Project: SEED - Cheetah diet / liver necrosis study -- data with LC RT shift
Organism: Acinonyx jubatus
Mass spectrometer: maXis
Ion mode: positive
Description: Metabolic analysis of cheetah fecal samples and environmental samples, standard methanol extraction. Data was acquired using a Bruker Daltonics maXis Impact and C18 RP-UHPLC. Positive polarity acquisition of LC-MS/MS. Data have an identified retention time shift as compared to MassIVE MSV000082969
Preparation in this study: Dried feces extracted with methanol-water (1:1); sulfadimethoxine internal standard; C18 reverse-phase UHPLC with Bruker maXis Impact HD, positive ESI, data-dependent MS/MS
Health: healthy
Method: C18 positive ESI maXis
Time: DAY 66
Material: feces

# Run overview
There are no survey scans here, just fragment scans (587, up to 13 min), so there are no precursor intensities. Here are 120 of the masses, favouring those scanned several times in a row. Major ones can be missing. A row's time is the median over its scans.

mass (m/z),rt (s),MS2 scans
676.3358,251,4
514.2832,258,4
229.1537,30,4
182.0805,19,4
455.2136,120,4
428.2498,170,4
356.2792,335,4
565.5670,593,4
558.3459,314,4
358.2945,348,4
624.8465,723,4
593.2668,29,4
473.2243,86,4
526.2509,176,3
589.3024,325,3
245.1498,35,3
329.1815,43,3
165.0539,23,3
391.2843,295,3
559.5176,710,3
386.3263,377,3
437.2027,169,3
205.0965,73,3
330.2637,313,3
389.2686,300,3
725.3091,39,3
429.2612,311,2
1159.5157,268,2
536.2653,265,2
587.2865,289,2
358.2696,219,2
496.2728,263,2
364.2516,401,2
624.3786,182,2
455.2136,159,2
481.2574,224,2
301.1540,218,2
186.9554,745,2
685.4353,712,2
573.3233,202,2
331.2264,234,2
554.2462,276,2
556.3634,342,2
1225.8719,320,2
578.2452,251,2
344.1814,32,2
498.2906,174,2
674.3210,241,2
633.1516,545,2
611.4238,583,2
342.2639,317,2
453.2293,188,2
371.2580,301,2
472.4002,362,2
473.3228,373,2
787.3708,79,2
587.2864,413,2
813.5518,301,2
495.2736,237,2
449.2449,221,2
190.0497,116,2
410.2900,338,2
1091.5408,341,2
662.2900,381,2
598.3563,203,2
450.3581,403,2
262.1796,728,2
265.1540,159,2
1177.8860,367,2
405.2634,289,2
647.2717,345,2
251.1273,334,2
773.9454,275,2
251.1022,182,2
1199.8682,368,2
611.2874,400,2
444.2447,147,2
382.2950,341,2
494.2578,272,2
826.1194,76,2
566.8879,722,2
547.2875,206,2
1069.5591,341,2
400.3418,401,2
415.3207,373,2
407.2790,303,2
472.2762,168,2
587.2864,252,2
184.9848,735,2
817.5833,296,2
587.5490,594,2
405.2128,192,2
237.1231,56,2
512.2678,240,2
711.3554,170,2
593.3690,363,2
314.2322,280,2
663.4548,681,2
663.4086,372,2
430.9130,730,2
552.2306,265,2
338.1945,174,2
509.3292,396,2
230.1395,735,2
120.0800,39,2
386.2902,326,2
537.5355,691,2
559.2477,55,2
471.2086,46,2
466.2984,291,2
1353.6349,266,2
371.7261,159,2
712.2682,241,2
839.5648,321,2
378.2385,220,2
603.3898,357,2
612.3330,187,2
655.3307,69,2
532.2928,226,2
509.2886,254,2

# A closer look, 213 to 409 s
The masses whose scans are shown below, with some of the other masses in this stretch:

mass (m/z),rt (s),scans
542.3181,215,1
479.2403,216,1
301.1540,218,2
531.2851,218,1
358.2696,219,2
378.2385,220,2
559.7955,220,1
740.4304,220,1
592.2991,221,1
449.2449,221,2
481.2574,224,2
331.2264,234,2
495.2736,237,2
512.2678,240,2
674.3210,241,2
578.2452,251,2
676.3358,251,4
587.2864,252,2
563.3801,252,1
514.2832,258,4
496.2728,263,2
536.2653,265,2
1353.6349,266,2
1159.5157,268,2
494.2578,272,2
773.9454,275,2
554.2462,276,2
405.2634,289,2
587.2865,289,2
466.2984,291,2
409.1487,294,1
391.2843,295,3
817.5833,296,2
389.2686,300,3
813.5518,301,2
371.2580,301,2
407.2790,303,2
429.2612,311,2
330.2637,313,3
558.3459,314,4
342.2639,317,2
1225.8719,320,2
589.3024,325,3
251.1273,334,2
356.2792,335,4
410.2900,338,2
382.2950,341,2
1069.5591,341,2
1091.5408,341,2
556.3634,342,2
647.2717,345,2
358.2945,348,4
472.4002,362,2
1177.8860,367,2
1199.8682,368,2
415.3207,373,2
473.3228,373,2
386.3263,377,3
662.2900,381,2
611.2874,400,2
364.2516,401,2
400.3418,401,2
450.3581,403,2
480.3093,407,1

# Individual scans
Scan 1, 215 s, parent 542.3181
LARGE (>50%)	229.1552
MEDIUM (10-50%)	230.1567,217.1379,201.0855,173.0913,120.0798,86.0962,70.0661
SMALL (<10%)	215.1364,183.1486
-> Likely formula C25H43N5O8 ([M+H]+, ion C25H44N5O8+).

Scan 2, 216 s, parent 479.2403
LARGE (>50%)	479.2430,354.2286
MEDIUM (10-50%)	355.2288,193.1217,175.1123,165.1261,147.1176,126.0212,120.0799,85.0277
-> By mass alone: 120.0799 C8H10N+, 85.0277 C4H5O2+. Often a marker: 120.0799 (phenylalanine immonium); isomers are possible.

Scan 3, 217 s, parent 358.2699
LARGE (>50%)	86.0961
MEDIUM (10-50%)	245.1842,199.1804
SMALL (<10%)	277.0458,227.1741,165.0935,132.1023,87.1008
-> Likely formula C18H35N3O4 ([M+H]+, ion C18H36N3O4+). (p = 0.98).
Assigned peaks: 86.0961 = C5H12N+; 132.1023 = C6H14NO2+; 199.1804 = C11H23N2O+ loss of C7H13NO3; 227.1741 = C12H23N2O2+ loss of C6H13NO2; 245.1842 = C12H25N2O3+ loss of C6H11NO
Candidates for C18H35N3O4 [M+H]+, with the chance of each: Leu-leu-leu, CC(C)CC(N)C(=O)NC(CC(C)C)C(=O)NC(CC(C)C)C(=O)O, p=0.15; Ile-Ile-Ile, CCC(C)C(N)C(=O)NC(C(=O)NC(C(=O)O)C(C)CC)C(C)CC, p=0.04; not listed, p=0.81

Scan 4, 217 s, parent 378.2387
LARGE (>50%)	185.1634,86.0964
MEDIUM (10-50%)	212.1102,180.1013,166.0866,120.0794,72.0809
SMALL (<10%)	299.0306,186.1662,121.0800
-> Likely formula C20H31N3O4 ([M+H]+, ion C20H32N3O4+). A better scan would help confirm this. (p = 0.93).
Assigned peaks: 72.0809 = C4H10N+; 86.0964 = C5H12N+; 120.0794 = C8H10N+; 166.0866 = C9H12NO2+; 180.1013 = C10H14NO2+ loss of C10H18N2O2; 185.1634 = C10H21N2O+ loss of C10H11NO3
Candidates for C20H31N3O4 [M+H]+, with the chance of each: Phe-Val-Ile, CCC(C)C(NC(=O)C(NC(=O)C(N)Cc1ccccc1)C(C)C)C(=O)O, p=0.05; Phe-Leu-Val, CC(C)CC(NC(=O)C(N)Cc1ccccc1)C(=O)NC(C(=O)O)C(C)C, p=0.04; Phe-Ile-Val, CCC(C)C(NC(=O)C(N)Cc1ccccc1)C(=O)NC(C(=O)O)C(C)C, p=0.04; not listed, p=0.87

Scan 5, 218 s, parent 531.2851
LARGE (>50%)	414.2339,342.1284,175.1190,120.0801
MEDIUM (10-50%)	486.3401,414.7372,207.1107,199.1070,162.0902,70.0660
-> By mass alone: 120.0801 C8H10N+. Often a marker: 120.0801 (phenylalanine immonium); isomers are possible.

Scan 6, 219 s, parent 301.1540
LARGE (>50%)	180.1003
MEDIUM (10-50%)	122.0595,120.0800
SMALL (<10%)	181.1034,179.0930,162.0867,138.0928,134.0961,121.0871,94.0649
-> By mass alone: 134.0961 C9H12N+, 122.0595 C7H8NO+, 120.0800 C8H10N+, 94.0649 C6H8N+. Often a marker: 120.0800 (phenylalanine immonium); isomers are possible.

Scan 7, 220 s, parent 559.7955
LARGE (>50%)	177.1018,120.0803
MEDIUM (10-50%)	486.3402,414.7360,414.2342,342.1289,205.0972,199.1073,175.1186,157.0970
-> By mass alone: 157.0970 C7H13N2O2+, 120.0803 C8H10N+. Often a marker: 120.0803 (phenylalanine immonium); isomers are possible.

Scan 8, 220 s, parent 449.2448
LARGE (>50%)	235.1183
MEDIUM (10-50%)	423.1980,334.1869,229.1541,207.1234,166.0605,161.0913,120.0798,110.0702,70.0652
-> Probably not a sample metabolite as such: magnesium adduct ion, MgC17H37N4O8+. (p = 0.81)

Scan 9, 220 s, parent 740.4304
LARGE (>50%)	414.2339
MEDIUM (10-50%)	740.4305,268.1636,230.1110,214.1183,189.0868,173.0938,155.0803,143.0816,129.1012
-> No annotation.

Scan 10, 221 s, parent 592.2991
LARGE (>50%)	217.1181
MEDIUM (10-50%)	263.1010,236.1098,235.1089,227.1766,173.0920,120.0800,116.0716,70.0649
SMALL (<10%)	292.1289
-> Likely formula C28H41N5O9 ([M+H]+, ion C28H42N5O9+). (p = 0.78).
Assigned peaks: 70.0649 = C4H8N+; 120.0800 = C8H10N+; 173.0920 = C7H13N2O3+; 217.1181 = C9H17N2O4+; 235.1089 = C15H13N3+•; 263.1010 = C13H15N2O4+; 292.1289 = C14H18N3O4+
Candidates for C28H41N5O9 [M+H]+, with the chance of each: CC(C)CC(NC(=O)C(Cc1ccccc1)NC(=O)C(N)CC(=O)O)C(=O)N1CCCC1C(=O)NC(C(=O)O)C(C)O (in silico), p=0.07; CCC(C)C(NC(=O)C(Cc1ccccc1)NC(=O)C(N)CC(=O)O)C(=O)N1CCCC1C(=O)NC(C(=O)O)C(C)O (in silico), p=0.06; not listed, p=0.87

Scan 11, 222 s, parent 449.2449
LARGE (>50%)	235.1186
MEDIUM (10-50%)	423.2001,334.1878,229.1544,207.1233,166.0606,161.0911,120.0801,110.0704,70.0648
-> Probably not a sample metabolite as such: magnesium adduct ion, MgC17H37N4O8+. (p = 0.81)

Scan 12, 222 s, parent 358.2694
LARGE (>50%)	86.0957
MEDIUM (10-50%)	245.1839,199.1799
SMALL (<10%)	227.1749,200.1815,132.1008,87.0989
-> Likely formula C18H35N3O4 ([M+H]+, ion C18H36N3O4+). (p = 0.97).
Assigned peaks: 86.0957 = C5H12N+; 132.1008 = C6H14NO2+; 199.1799 = C11H23N2O+ loss of C7H13NO3; 227.1749 = C12H23N2O2+ loss of C6H13NO2; 245.1839 = C12H25N2O3+ loss of C6H11NO
Candidates for C18H35N3O4 [M+H]+, with the chance of each: Leu-leu-leu, CC(C)CC(N)C(=O)NC(CC(C)C)C(=O)NC(CC(C)C)C(=O)O, p=0.15; Ile-Ile-Ile, CCC(C)C(N)C(=O)NC(C(=O)NC(C(=O)O)C(C)CC)C(C)CC, p=0.04; not listed, p=0.81

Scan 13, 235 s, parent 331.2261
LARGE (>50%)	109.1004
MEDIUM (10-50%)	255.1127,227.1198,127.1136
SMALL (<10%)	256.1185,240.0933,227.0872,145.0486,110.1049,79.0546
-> Ion formula probably C21H31O3+. (p = 0.76).
Assigned peaks: 79.0546 = C6H7+; 109.1004 = C8H13+

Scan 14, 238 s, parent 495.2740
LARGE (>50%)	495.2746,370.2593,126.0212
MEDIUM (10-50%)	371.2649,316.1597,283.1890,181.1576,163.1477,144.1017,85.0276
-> Likely formula C22H42N2O8S ([M+H]+, ion C22H43N2O8S+). (p = 0.86).
Assigned peaks: 85.0276 = C4H5O2+; 126.0212 = C2H8NO3S+; 144.1017 = C7H14NO2+; 163.1477 = C12H19+; 181.1576 = C12H21O+; 283.1890 = C16H27O4+; 370.2593 = C20H36NO5+ loss of C2H7NO3S; 495.2746 = C22H43N2O8S+ (precursor)
Candidates for C22H42N2O8S [M+H]+, with the chance of each: C[N+](C)(C)CC(CC(=O)[O-])OC(=O)CCCCCCCCCCCC(=O)NCCS(=O)(=O)O (in silico), p=0.21; not listed, p=0.79

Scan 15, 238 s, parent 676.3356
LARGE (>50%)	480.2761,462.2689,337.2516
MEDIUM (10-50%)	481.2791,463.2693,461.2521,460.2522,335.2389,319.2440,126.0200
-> Ion formula probably C32H54NO12S+. A better scan would help confirm this. (p = 0.72).
Assigned peaks: 319.2440 = C21H35S+; 335.2389 = C21H35OS+; 337.2516 = C24H33O+; 460.2522 = C22H38NO9+; 461.2521 = C26H37O7+; 462.2689 = C22H40NO9+; 480.2761 = C26H42NO5S+ loss of C6H12O7

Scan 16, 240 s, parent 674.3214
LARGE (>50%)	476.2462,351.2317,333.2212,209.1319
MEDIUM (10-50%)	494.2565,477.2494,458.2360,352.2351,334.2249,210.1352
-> Ion formula probably C32H52NO12S+. (p = 0.59).
Assigned peaks: 209.1319 = C16H17+; 333.2212 = C24H29O+; 351.2317 = C24H31O2+; 458.2360 = C22H36NO9+; 494.2565 = C26H40NO6S+ loss of C6H12O6
Candidates for C32H51NO12S [M+H]+, with the chance of each: CC(CCC(=O)NCCS(=O)(=O)O)C1CCC2C3C(O)CC4=CC(=O)CCC4(C)C3CC(OC3OC(CO)C(O)C(O)C3O)C12C (in silico), p=0.08; CC(CCC(=O)NCCS(=O)(=O)O)C1CCC2C3C(OC4OC(CO)C(O)C(O)C4O)CC4=CC(=O)CCC4(C)C3CC(O)C12C (in silico), p=0.04; not listed, p=0.88

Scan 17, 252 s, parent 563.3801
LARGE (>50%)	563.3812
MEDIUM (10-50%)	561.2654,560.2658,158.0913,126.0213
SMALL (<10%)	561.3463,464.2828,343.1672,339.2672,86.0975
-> Ion formula probably C30H51N4O6+. Another ion of the same compound would help confirm this.

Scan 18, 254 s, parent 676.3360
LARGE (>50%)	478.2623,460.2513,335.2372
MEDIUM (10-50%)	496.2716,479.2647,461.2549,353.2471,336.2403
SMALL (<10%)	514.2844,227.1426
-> Likely formula C32H53NO12S ([M+H]+, ion C32H54NO12S+). (p = 0.83).
Assigned peaks: 227.1426 = C16H19O+; 335.2372 = C24H31O+; 353.2471 = C24H33O2+; 460.2513 = C22H38NO9+; 496.2716 = C26H42NO6S+ loss of C6H12O6; 514.2844 = C22H44NO12+ loss of C10H10S

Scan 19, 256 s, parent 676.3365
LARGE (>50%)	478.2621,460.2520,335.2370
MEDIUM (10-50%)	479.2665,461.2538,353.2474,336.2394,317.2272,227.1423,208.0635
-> Likely formula C32H53NO12S ([M+H]+, ion C32H54NO12S+). (p = 0.83). Class: Steroids and steroid derivatives.
Assigned peaks: 208.0635 = C7H14NO4S+; 227.1423 = C16H19O+; 317.2272 = C21H33S+; 335.2370 = C24H31O+; 353.2474 = C24H33O2+; 460.2520 = C22H38NO9+

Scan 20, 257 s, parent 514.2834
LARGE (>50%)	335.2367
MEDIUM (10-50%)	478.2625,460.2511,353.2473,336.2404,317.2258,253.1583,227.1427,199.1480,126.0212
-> Likely 7-oxo-taurodeoxycholate, CC(CCC(=O)NCCS(=O)(=O)O)C1CCC2C3C(=O)CC4CC(O)CCC4(C)C3CC(O)C12C (C26H43NO7S, [M+H]+). (p = 0.70). Class: Steroids and steroid derivatives.
Assigned peaks: 126.0212 = C2H8NO3S+; 199.1480 = C15H19+; 227.1427 = C16H19O+; 253.1583 = C18H21O+; 317.2258 = C24H29+; 335.2367 = C24H31O+; 353.2473 = C24H33O2+; 460.2511 = C26H38NO4S+ loss of 3 H2O; 478.2625 = C26H40NO5S+ loss of 2 H2O
Candidates for C26H43NO7S [M+H]+, with the chance of each: 7-oxo-taurodeoxycholate, CC(CCC(=O)NCCS(=O)(=O)O)C1CCC2C3C(=O)CC4CC(O)CCC4(C)C3CC(O)C12C, p=0.70; not listed, p=0.30

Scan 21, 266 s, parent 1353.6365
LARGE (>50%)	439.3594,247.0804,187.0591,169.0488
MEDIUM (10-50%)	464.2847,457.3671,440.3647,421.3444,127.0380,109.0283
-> Likely formula C63H100O31 ([M+H]+, ion C63H101O31+). (p = 0.87).
Assigned peaks: 109.0283 = C6H5O2+; 127.0380 = C6H7O3+; 169.0488 = C8H9O4+; 187.0591 = C8H11O5+; 247.0804 = C10H15O7+; 421.3444 = C30H45O+; 457.3671 = C30H49O3+
Candidates for C63H100O31 [M+H]+, with the chance of each: CC(=O)OCC1OC(OC2C(O)COC(OC3C(O)C(C)(C)CC4C5=CCC6C7(C)CCC(OC8OC(C(=O)O)C(O)C(O)C8OC8OC(CO)C(O)C(O)C8OC8OC(CO)C(O)C(O)C8O)C(C)(CO)C7CCC6(C)C5(C)CCC43C)C2O)C(O)C(O)C1OC(C)=O (in silico), p=0.07; CC(=O)OCC1OC(OC2C(O)COC(OC3C(O)C(C)(C)CC4C5=CCC6C7(C)CCC(OC8OC(C(=O)O)C(O)C(O)C8OC8OC(CO)C(O)C(O)C8OC8OC(CO)C(O)C(O)C8O)C(C)(CO)C7CCC6(C)C5(C)CCC43C)C2O)C(O)C(OC(C)=O)C1O (in silico), p=0.05; not listed, p=0.88

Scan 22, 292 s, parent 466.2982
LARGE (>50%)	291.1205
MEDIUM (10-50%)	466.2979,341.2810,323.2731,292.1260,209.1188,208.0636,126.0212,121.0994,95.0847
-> By mass alone: 95.0847 C7H11+.

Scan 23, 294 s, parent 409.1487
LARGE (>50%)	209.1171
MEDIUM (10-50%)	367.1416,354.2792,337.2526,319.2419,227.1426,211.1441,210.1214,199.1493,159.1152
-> Ion formula probably C20H25O9+. Another ion of the same compound would help confirm this.

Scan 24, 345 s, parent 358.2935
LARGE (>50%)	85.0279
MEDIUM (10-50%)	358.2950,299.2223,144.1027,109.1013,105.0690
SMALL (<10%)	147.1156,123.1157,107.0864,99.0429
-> Fragments are those of a acylcarnitine. Mass fits CAR 13:0, C20H39NO4, as [M+H]+.
Assigned peaks: 85.0279 = C4H5O2+; 99.0429 = C5H7O2+; 105.0690 = C8H9+; 109.1013 = C8H13+; 123.1157 = C9H15+; 147.1156 = C11H15+; 358.2950 = C20H40NO4+ (precursor)

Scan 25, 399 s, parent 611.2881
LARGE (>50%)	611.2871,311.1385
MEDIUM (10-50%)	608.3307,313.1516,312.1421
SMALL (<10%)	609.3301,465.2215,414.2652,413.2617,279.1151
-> Ion formula probably C35H39N4O6+. (p = 0.61).
Assigned peaks: 279.1151 = C22H15+; 311.1385 = C18H19N2O3+; 313.1516 = C15H23NO6+•; 611.2871 = C35H39N4O6+ (precursor)
Candidates for C35H38N4O6 [M+H]+, with the chance of each: C=CC1=C(C)C(C=c2[nH]c(=Cc3[nH]c(C=C4NC(=O)C(C)=C4C=C)c(C)c3CCC(=O)OC)c(CCC(=O)OC)c2C)=NC1=O, p=0.23; C=CC1=C(C)C(=O)NC1=Cc1[nH]c(C=c2[nH]c(=CC3=NC(=O)C(C)=C3C=C)c(C)c2CC(C)C(=O)O)c(CC(C)C(=O)O)c1C, p=0.10; C=CC1=C(C)C(=O)NC1=Cc1[nH]c(C=c2[nH]c(=CC3=NC(=O)C(C)=C3C=C)c(C)c2CCC(=O)OC)c(CCC(=O)OC)c1C, p=0.03; not listed, p=0.64

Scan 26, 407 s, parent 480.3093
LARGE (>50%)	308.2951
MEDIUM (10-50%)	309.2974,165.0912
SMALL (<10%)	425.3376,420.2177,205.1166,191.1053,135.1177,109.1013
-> Likely formula C23H46NO7P ([M+H]+, ion C23H47NO7P+). (p = 0.73). Class: Glycerophospholipids.
Assigned peaks: 109.1013 = C8H13+; 165.0912 = C10H13O2+; 308.2951 = C20H38NO+ loss of C3H9O6P
Candidates for C23H46NO7P [M+H]+, with the chance of each: GP-NAE 18:1, CCCCCCCCC=CCCCCCCCC(=O)NCCOP(=O)(O)OCC(O)CO, p=0.46; CCCCCCCCCCCCCCCC=CC(=O)C(CN)OP(=O)(O)OCC(O)CO, p=0.04; not listed, p=0.50

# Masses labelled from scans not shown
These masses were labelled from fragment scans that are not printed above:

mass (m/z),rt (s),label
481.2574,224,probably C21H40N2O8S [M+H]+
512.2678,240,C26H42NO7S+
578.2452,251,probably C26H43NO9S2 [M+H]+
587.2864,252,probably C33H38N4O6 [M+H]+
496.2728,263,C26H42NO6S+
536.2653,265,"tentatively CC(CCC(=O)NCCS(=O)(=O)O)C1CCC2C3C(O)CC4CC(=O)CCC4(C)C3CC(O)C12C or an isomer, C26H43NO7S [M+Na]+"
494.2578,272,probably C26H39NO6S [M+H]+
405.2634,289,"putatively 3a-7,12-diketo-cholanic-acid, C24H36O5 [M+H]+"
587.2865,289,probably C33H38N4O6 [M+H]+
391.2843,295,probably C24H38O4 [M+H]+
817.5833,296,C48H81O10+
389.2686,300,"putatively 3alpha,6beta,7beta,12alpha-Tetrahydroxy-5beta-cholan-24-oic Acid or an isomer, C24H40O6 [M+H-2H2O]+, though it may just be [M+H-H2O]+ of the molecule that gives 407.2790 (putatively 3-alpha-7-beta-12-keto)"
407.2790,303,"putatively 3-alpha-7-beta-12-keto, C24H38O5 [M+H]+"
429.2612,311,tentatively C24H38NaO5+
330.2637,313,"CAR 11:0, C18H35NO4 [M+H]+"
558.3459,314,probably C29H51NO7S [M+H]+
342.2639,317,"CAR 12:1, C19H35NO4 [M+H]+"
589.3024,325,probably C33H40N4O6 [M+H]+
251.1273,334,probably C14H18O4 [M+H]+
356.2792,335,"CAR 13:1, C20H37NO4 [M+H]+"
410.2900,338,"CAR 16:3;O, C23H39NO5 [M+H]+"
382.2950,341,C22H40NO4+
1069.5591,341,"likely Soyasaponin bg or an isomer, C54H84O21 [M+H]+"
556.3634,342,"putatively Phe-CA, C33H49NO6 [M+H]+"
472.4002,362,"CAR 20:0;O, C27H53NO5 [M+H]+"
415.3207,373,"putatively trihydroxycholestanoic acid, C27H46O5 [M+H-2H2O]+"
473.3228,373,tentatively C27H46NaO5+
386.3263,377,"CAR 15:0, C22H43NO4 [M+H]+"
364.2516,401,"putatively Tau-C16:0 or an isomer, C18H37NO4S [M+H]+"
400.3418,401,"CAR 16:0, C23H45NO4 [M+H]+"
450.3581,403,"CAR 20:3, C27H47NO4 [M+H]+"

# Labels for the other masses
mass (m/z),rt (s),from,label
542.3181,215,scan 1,probably C25H43N5O8 [M+H]+
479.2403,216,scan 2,no label
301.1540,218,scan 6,no label
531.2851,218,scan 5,no label
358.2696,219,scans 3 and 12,probably C18H35N3O4 [M+H]+
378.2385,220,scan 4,probably C20H31N3O4 [M+H]+
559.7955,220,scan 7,no label
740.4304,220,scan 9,no label
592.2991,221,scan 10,probably C28H41N5O9 [M+H]+
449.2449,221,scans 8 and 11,probably a magnesium adduct ion
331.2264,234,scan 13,tentatively C21H31O3+
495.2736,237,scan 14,probably C22H42N2O8S [M+H]+
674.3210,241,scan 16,tentatively C32H52NO12S+
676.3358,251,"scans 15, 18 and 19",probably C32H53NO12S [M+H]+
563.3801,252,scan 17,tentatively C30H51N4O6+
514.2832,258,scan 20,"likely 7-oxo-taurodeoxycholate, C26H43NO7S [M+H]+"
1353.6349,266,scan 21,probably C63H100O31 [M+H]+
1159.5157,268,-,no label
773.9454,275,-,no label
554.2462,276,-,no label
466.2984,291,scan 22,no label
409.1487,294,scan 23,tentatively C20H25O9+
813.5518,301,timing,probably [2M+H]+ of the molecule that gives 407.2790 (putatively 3-alpha-7-beta-12-keto)
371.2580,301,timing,probably [M+H-2H2O]+ of the molecule that gives 407.2790 (putatively 3-alpha-7-beta-12-keto)
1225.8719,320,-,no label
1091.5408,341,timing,probably [M+Na]+ of the molecule that gives 1069.5591 (likely Soyasaponin bg or an isomer)
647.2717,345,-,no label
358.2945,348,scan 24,"CAR 13:0, C20H39NO4 [M+H]+"
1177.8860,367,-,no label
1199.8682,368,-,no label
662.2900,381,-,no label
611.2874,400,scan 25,tentatively C35H39N4O6+
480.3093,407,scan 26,probably C23H46NO7P [M+H]+

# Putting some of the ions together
- At 303 s, 3 masses probably come from one molecule, putatively 3-alpha-7-beta-12-keto (C24H38O5): 407.2790 [M+H]+, 371.2580 [M+H-2H2O]+ and 813.5518 [2M+H]+.
- At 341 s, 2 masses probably come from one molecule, likely Soyasaponin bg or an isomer (C54H84O21): 1069.5591 [M+H]+ and 1091.5408 [M+Na]+.